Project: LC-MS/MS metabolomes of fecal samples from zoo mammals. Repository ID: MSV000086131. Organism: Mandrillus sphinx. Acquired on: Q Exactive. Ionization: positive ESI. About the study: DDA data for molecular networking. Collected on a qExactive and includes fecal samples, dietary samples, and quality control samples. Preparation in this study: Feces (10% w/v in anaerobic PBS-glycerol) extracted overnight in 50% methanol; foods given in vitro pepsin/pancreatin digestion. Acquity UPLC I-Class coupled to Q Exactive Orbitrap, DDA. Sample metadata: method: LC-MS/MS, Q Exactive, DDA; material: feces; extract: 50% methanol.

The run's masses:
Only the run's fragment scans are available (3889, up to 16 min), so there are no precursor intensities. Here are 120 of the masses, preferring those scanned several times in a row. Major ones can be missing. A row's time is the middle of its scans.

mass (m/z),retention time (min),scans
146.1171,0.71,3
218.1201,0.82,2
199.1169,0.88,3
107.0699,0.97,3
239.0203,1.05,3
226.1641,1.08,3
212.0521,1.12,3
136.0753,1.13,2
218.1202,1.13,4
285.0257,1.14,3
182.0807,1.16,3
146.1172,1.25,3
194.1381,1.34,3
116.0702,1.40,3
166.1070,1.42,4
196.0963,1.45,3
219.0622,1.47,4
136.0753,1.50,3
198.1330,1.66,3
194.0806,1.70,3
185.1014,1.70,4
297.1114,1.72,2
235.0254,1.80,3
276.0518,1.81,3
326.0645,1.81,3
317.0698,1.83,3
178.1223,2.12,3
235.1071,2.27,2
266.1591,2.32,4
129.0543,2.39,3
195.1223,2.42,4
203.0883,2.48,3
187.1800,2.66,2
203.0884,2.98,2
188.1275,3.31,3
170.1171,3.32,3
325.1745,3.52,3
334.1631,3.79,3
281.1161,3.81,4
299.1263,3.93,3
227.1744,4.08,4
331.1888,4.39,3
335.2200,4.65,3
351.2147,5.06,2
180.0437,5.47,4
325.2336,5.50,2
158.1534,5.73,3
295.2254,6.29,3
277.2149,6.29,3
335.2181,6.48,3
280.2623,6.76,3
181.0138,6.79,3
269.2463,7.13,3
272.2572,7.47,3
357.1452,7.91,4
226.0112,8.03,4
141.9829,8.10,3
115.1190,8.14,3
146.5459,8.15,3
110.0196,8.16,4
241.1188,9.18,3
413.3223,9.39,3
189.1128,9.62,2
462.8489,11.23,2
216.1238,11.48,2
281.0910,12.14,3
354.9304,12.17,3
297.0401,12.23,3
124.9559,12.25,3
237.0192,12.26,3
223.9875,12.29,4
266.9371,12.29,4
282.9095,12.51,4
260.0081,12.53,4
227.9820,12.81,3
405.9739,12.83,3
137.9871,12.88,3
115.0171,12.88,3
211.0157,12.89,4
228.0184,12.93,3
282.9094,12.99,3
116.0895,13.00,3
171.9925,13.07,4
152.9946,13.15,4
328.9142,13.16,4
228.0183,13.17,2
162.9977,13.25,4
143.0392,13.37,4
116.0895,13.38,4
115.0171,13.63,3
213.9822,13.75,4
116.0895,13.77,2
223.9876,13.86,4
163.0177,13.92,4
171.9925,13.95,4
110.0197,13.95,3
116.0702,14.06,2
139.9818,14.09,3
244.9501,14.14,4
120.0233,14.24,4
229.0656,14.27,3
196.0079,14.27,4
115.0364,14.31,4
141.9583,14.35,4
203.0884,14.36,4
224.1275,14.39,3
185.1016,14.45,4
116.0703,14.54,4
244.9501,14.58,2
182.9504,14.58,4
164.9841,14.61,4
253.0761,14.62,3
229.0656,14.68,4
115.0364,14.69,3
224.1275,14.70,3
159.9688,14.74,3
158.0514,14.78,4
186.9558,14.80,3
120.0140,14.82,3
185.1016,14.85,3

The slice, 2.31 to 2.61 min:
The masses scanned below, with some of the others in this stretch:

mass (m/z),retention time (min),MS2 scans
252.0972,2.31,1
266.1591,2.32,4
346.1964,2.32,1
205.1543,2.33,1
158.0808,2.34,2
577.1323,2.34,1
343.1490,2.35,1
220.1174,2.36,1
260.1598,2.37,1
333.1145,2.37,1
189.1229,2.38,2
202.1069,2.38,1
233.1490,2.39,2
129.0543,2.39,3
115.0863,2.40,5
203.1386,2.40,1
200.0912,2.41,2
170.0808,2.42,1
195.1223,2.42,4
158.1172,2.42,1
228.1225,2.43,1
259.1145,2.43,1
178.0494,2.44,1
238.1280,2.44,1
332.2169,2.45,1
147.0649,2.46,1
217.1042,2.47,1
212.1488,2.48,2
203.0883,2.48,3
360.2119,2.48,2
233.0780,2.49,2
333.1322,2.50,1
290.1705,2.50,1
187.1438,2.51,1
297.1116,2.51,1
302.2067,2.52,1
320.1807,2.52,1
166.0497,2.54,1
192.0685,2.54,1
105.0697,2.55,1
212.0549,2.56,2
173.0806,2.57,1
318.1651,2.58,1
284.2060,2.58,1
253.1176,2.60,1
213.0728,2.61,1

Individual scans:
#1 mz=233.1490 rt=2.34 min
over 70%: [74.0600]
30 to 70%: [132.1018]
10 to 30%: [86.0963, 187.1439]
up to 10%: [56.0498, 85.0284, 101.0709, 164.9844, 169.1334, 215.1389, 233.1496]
Ion C10H21N2O4+, likely [M+H]+ of C10H20N2O4; structure open. Likely class: Carboxylic acids and derivatives.
Assigned peaks:
  233.1496 C10H21N2O4+ precursor
  215.1389 C10H19N2O3+ (H2O lost)
  187.1439 C9H19N2O2+ (CH2O2 lost)
  169.1334 C9H17N2O+ (CH2O2 + H2O lost)
  132.1018 C6H14NO2+ (C4H7NO2 lost)
  101.0709 C4H9N2O+ (C6H12O3 lost)
  86.0963 C5H12N+ (C5H9NO4 lost)
  85.0284 C4H5O2+ (C6H16N2O2 lost)
  74.0600 C3H8NO+ (C7H13NO3 lost)
  56.0498 C3H6N+ (C7H15NO4 lost)

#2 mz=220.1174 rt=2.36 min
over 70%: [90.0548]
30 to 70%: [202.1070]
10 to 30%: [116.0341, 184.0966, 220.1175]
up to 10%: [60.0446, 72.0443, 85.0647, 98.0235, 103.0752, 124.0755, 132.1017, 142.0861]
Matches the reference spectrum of pantothenic acid. Formula C9H17NO5, ion [M+H]+, structure CC(C)(CO)C(O)C(=O)NCCC(=O)O.
Assigned peaks:
  220.1175 C9H18NO5+ precursor
  202.1070 C9H16NO4+ (H2O lost)
  184.0966 C9H14NO3+ (2 H2O lost)
  142.0861 C7H12NO2+ (C2H6O3 lost)
  124.0755 C7H10NO+
  116.0341 C4H6NO3+ (piece *C(=O)NCCC(=O)O)
  103.0752 C5H11O2+ (piece *C(O)C(C)(C)CO)
  98.0235 C4H4NO2+
  90.0548 C3H8NO2+ (C6H10O3 lost)
  85.0647 C5H9O+ (C4H9NO4 lost)
  72.0443 C3H6NO+ (C6H12O4 lost)

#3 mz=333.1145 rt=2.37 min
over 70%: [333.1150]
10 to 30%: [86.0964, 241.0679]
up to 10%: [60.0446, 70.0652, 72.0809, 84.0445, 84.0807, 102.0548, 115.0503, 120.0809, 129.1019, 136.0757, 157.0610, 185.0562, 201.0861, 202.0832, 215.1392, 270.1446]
Low-mass fragments fit 129.1019 C6H13N2O+, 120.0809 C8H10N+, 115.0503 C4H7N2O2+, 102.0548 C4H8NO2+, 86.0964 C5H12N+, 84.0807 C5H10N+, 84.0445 C4H6NO+, 72.0809 C4H10N+, 70.0652 C4H8N+, 60.0446 C2H6NO+. No formula scored well. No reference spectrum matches.

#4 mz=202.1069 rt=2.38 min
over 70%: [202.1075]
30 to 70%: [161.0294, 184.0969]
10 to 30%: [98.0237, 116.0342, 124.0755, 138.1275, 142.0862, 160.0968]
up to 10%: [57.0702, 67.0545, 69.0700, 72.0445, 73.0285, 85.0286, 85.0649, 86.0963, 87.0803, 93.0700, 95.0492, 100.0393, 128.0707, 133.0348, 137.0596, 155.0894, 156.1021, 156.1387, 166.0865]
Appears at about the same time as scan 2, and the two masses fit one molecule, C9H17NO5, as [M+H]+ there and [M+H-H2O]+ here. [M+H-H2O]+ of C9H17NO5; best candidate, uncertain: pantothenic acid, CC(C)(CO)C(O)C(=O)NCCC(=O)O.
Assigned peaks:
  202.1075 C9H16NO4+ precursor
  184.0969 C9H14NO3+ (H2O lost)
  166.0865 C9H12NO2+ (2 H2O lost)
  160.0968 C7H14NO3+ (C2H2O lost)
  156.1021 C8H14NO2+ (CH2O2 lost)
  142.0862 C7H12NO2+ (C2H4O2 lost)
  137.0596 C8H9O2+
  128.0707 C6H10NO2+ (C3H6O2 lost)
  124.0755 C7H10NO+ (C2H6O3 lost)
  116.0342 C4H6NO3+ (C5H10O lost)
  100.0393 C4H6NO2+ (C5H10O2 lost)
  98.0237 C4H4NO2+ (C5H12O2 lost)
  95.0492 C6H7O+ (C3H9NO3 lost)
  93.0700 C7H9+ (C2H7NO4 lost)
  87.0803 C5H11O+ (C4H5NO3 lost)
  86.0963 C5H12N+ (C4H4O4 lost)
  85.0649 C5H9O+ (C4H7NO3 lost)
  85.0286 C4H5O2+ (C5H11NO2 lost)
  73.0285 C3H5O2+ (C6H11NO2 lost)
  72.0445 C3H6NO+ (C6H10O3 lost)
  69.0700 C5H9+ (C4H7NO4 lost)
  67.0545 C5H7+ (C4H9NO4 lost)
  57.0702 C4H9+ (C5H7NO4 lost)
Ranked candidates for C9H17NO5 [M+H-H2O]+:
  pantothenic acid, CC(C)(CO)C(O)C(=O)NCCC(=O)O, p=58%
  other, p=42%

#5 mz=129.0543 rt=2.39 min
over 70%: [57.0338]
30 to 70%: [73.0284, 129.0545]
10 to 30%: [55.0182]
The ion is C6H9O3+.
Assigned peaks:
  129.0545 C6H9O3+ precursor
  73.0284 C3H5O2+ (C3H4O lost)
  57.0338 C3H5O+ (C3H4O2 lost)
  55.0182 C3H3O+ (C3H6O2 lost)

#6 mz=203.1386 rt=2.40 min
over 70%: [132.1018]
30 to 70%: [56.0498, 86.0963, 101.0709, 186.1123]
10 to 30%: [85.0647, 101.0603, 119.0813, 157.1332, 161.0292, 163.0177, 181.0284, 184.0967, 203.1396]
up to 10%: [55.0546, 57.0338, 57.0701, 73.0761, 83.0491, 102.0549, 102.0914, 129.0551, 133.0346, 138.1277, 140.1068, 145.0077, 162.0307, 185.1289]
Ion C9H19N2O3+, likely [M+H]+ of C9H18N2O3; structure open.
Assigned peaks:
  203.1396 C9H19N2O3+ precursor
  186.1123 C9H16NO3+ (NH3 lost)
  185.1289 C9H17N2O2+ (H2O lost)
  157.1332 C8H17N2O+ (CH2O2 lost)
  140.1068 C8H14NO+ (CH5NO2 lost)
  132.1018 C6H14NO2+ (C3H5NO lost)
  129.0551 C6H9O3+ (C3H10N2 lost)
  119.0813 C4H11N2O2+ (C5H8O lost)
  102.0914 C5H12NO+ (C4H7NO2 lost)
  102.0549 C4H8NO2+ (C5H11NO lost)
  101.0709 C4H9N2O+ (C5H10O2 lost)
  101.0603 C5H9O2+ (C4H10N2O lost)
  86.0963 C5H12N+ (C4H7NO3 lost)
  85.0647 C5H9O+ (C4H10N2O2 lost)
  83.0491 C5H7O+ (C4H12N2O2 lost)
  73.0761 C3H9N2+ (C6H10O3 lost)
  57.0701 C4H9+ (C5H10N2O3 lost)
  57.0338 C3H5O+ (C6H14N2O2 lost)
  56.0498 C3H6N+ (C6H13NO3 lost)
  55.0546 C4H7+ (C5H12N2O3 lost)
Ranked candidates for C9H18N2O3 [M+H]+:
  CCCCC(=O)NC(CCN)C(=O)O (in silico), p=20%
  2-amino-4-(pentanoylamino)butanoic acid, CCCCC(=O)NCCC(N)C(=O)O, p=5%
  other, p=75%

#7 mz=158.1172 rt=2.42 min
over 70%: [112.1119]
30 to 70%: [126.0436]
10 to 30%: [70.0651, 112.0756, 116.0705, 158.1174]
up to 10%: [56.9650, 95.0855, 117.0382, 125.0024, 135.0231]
Ion C8H16NO2+, likely [M+H]+ of C8H15NO2; structure open. Likely class: Carboxylic acids and derivatives.
Assigned peaks:
  158.1174 C8H16NO2+ precursor
  116.0705 C5H10NO2+ (C3H6 lost)
  112.1119 C7H14N+ (CH2O2 lost)
  112.0756 C6H10NO+ (C2H6O lost)
  95.0855 C7H11+ (CH5NO2 lost)
  70.0651 C4H8N+ (C4H8O2 lost)

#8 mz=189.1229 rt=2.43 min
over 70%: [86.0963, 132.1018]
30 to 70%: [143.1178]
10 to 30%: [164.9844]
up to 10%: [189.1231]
Ion C8H17N2O3+, likely [M+H]+ of C8H16N2O3; structure open. Likely class: Carboxylic acids and derivatives.
Assigned peaks:
  189.1231 C8H17N2O3+ precursor
  143.1178 C7H15N2O+ (CH2O2 lost)
  132.1018 C6H14NO2+ (C2H3NO lost)
  86.0963 C5H12N+ (C3H5NO3 lost)
Ranked candidates for C8H16N2O3 [M+H]+:
  Gly-Ile, CCC(C)C(NC(=O)CN)C(=O)O, p=15%
  Gly-Leu, CC(C)CC(NC(=O)CN)C(=O)O, p=12%
  other, p=73%

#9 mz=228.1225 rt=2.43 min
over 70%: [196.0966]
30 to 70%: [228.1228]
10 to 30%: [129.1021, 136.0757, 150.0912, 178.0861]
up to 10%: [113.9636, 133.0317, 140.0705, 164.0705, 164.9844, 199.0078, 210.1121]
Ion C11H18NO4+, likely [M+H]+ of C11H17NO4; structure open. This scan alone may not settle the call.
Assigned peaks:
  228.1228 C11H18NO4+ precursor
  210.1121 C11H16NO3+ (H2O lost)
  196.0966 C10H14NO3+ (CH4O lost)
  178.0861 C10H12NO2+
  164.0705 C9H10NO2+
  150.0912 C9H12NO+ (C2H6O3 lost)
  140.0705 C7H10NO2+ (C4H8O2 lost)
  136.0757 C8H10NO+ (C3H8O3 lost)

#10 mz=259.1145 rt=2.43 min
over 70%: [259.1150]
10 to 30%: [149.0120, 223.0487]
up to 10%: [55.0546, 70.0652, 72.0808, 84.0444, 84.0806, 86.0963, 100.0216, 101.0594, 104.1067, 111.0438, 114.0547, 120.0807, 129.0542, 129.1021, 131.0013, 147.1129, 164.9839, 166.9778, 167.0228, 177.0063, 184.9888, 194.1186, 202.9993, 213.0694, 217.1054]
Low-mass fragments fit 129.1021 C6H13N2O+, 104.1067 C5H14NO+, 101.0594 C5H9O2+, 86.0963 C5H12N+, 84.0806 C5H10N+, 55.0546 C4H7+. No formula scored well. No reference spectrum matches.

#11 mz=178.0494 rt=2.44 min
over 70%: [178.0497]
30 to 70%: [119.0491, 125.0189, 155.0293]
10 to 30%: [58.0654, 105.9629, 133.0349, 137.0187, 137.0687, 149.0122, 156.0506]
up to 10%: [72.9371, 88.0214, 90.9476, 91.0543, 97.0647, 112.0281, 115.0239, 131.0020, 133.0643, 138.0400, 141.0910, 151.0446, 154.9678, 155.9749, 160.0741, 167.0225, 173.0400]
Ion formula probably C9H8NO3+. Possibly formed in the source.

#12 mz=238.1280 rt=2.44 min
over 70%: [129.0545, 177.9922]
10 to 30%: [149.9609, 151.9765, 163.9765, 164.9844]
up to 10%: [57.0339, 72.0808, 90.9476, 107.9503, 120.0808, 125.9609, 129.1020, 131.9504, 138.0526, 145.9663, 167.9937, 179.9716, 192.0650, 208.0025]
Low-mass fragments fit 120.0808 C8H10N+, 72.0808 C4H10N+, 57.0339 C3H5O+. No formula scored well. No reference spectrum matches.

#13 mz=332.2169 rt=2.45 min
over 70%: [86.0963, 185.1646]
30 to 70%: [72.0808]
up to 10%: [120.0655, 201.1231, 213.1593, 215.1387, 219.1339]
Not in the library, but it fragments like H-Leu-Ile-OH (CCC(C)C(NC(=O)C(N)CC(C)C)C(=O)O) offset by +87.0320 = +C3H5NO2. Formula C15H29N3O5, [M+H]+. The link is tentative.
Assigned peaks:
  219.1339 C9H19N2O4+ (C6H11NO lost)
  185.1646 C10H21N2O+ (C5H9NO4 lost)
  86.0963 C5H12N+
  72.0808 C4H10N+

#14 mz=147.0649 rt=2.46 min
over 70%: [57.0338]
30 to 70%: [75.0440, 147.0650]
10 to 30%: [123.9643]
Ion C6H11O4+, likely [M+H]+ of C6H10O4; structure open.
Assigned peaks:
  147.0650 C6H11O4+ precursor
  75.0440 C3H7O2+ (C3H4O2 lost)
  57.0338 C3H5O+ (C3H6O3 lost)
Ranked candidates for C6H10O4 [M+H]+:
  2-oxopropyl 2-hydroxypropanoate, CC(=O)COC(=O)C(C)O, p=5%
  propanoyl propaneperoxoate, CCC(=O)OOC(=O)CC, p=4%
  3-oxopropyl 3-hydroxypropanoate, O=CCCOC(=O)CCO, p=4%
  3-oxopropyl 2-hydroxypropanoate, CC(O)C(=O)OCCC=O, p=3%
  other, p=84%

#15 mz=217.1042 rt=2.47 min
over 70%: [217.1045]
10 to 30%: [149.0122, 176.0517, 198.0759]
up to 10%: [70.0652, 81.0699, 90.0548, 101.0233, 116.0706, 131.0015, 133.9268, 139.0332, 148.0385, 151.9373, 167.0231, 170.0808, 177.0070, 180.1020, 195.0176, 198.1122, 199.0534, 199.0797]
Low-mass fragments fit 170.0808 C8H12NO3+, 81.0699 C6H9+, 70.0652 C4H8N+. No formula scored well. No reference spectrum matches.

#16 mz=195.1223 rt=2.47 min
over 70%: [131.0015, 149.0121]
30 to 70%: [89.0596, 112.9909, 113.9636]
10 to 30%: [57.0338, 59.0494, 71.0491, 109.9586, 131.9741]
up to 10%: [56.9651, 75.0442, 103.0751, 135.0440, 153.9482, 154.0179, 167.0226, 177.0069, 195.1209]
Ion formula probably C8H19O5+. Much of the strong signal is not assigned to this ion.

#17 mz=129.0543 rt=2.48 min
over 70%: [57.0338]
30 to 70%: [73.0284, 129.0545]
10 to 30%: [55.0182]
The ion is C6H9O3+.
Assigned peaks:
  129.0545 C6H9O3+ precursor
  73.0284 C3H5O2+ (C3H4O lost)
  57.0338 C3H5O+ (C3H4O2 lost)
  55.0182 C3H3O+ (C3H6O2 lost)

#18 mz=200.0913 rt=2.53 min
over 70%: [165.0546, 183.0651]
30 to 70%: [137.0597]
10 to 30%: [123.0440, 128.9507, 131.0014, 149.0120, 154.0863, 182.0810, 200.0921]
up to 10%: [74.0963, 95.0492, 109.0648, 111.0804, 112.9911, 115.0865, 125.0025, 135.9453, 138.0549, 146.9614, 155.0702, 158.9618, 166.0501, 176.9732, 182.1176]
Ion formula probably C9H14NO4+.
Assigned peaks:
  200.0921 C9H14NO4+ precursor
  183.0651 C9H11O4+ (NH3 lost)
  182.0810 C9H12NO3+ (H2O lost)
  166.0501 C8H8NO3+
  165.0546 C9H9O3+ (H2O + NH3 lost)
  155.0702 C8H11O3+ (CH3NO lost)
  154.0863 C8H12NO2+ (CH2O2 lost)
  138.0549 C7H8NO2+ (C2H6O2 lost)
  137.0597 C8H9O2+ (CH5NO2 lost)
  123.0440 C7H7O2+ (C2H7NO2 lost)
  111.0804 C7H11O+ (C2H3NO3 lost)
  109.0648 C7H9O+ (C2H5NO3 lost)
  95.0492 C6H7O+ (C3H7NO3 lost)

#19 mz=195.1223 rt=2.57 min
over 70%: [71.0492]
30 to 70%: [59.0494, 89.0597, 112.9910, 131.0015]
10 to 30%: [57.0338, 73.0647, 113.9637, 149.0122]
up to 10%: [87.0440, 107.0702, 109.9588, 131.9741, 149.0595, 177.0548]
Ion C8H19O5+, likely [M+H]+ of C8H18O5; structure open.
Assigned peaks:
  107.0702 C4H11O3+ (C4H8O2 lost)
  89.0597 C4H9O2+ (C4H10O3 lost)
  87.0440 C4H7O2+
  73.0647 C4H9O+ (C4H10O4 lost)
  71.0492 C4H7O+
  59.0494 C3H7O+ (C5H12O4 lost)
  57.0338 C3H5O+
Ranked candidates for C8H18O5 [M+H]+:
  3-(2,3-dimethoxypropoxy)propane-1,2-diol, COCC(COCC(O)CO)OC, p=14%
  3-(3-hydroxy-2-methoxypropoxy)-2-methoxypropan-1-ol, COC(CO)COCC(CO)OC, p=5%
  1-(2-hydroxy-3-methoxypropoxy)-3-methoxypropan-2-ol, COCC(O)COCC(O)COC, p=4%
  2-(1-hydroxy-3-methoxypropan-2-yl)oxy-3-methoxypropan-1-ol, COCC(CO)OC(CO)COC, p=3%
  3-(1,3-dimethoxypropan-2-yloxy)propane-1,2-diol, COCC(COC)OCC(O)CO, p=3%
  other, p=71%

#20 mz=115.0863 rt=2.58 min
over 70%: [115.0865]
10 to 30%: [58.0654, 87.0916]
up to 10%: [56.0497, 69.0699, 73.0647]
[M+H]+ of C5H10N2O; best candidate, uncertain: 1,3-Dimethyl-2-imidazolidinone, CN1CCN(C)C1=O.
Assigned peaks:
  115.0865 C5H11N2O+ precursor
  87.0916 C4H11N2+ (CO lost)
  73.0647 C4H9O+ (CH2N2 lost)
  58.0654 C3H8N+ (C2H3NO lost)
  56.0497 C3H6N+ (C2H5NO lost)
Ranked candidates for C5H10N2O [M+H]+:
  1,3-Dimethyl-2-imidazolidinone, CN1CCN(C)C1=O, p=67%
  1-methylpiperazin-2-one, CN1CCNCC1=O, p=7%
  other, p=26%

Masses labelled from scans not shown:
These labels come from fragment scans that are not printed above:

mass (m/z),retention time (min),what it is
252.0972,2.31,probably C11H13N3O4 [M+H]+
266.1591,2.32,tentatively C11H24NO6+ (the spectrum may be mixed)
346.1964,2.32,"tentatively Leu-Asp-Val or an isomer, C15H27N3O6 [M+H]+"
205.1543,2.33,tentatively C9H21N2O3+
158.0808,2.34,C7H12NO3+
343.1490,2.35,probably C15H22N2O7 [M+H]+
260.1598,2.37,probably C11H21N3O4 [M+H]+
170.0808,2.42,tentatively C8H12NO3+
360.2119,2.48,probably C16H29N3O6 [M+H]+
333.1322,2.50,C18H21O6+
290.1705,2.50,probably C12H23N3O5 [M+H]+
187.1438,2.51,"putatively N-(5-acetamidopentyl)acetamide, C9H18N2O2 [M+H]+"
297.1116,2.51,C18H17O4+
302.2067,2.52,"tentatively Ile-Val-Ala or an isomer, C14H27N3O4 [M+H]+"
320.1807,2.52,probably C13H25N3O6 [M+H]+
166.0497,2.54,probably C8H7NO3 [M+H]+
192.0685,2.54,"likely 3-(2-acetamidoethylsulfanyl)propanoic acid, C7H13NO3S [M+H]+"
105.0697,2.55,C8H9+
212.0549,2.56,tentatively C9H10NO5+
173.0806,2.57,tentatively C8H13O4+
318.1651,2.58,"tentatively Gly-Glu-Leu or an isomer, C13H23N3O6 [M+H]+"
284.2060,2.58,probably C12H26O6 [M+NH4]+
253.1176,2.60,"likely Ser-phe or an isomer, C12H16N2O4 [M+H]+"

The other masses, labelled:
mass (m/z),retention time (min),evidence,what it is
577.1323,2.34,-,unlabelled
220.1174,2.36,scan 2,"putatively pantothenic acid, C9H17NO5 [M+H]+"
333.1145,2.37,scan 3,unlabelled
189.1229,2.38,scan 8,probably C8H16N2O3 [M+H]+
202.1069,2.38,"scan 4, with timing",probably [M+H-H2O]+ of the molecule that gives 220.1174 (putatively pantothenic acid)
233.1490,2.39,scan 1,probably C10H20N2O4 [M+H]+
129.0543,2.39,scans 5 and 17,C6H9O3+
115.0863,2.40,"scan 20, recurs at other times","tentatively 1,3-Dimethyl-2-imidazolidinone, C5H10N2O [M+H]+ (perhaps background, or a peak's tail)"
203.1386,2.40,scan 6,probably C9H18N2O3 [M+H]+
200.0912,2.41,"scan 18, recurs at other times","tentatively C9H14NO4+ (perhaps background, or a peak's tail)"
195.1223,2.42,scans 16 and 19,probably C8H18O5 [M+H]+
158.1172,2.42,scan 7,probably C8H15NO2 [M+H]+
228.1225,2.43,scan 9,probably C11H17NO4 [M+H]+
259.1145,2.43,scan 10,unlabelled
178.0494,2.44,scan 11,tentatively C9H8NO3+
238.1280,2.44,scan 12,unlabelled
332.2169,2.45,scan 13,probably C15H29N3O5 [M+H]+
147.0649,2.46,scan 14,probably C6H10O4 [M+H]+
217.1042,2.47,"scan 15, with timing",probably [M+Na]+ of the molecule that gives 195.1223 (C8H18O5)
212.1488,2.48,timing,probably [M+NH4]+ of the molecule that gives 195.1223 (C8H18O5)
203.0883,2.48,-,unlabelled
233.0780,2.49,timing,probably [M+K]+ of the molecule that gives 195.1223 (C8H18O5)
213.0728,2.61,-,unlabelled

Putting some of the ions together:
- At 2.36 min, 2 masses probably come from one molecule, putatively pantothenic acid (C9H17NO5): 220.1174 [M+H]+ and 202.1069 [M+H-H2O]+.
- At 2.42 min, 4 masses probably come from one molecule, C8H18O5: 195.1223 [M+H]+, 217.1042 [M+Na]+, 212.1488 [M+NH4]+ and 233.0780 [M+K]+.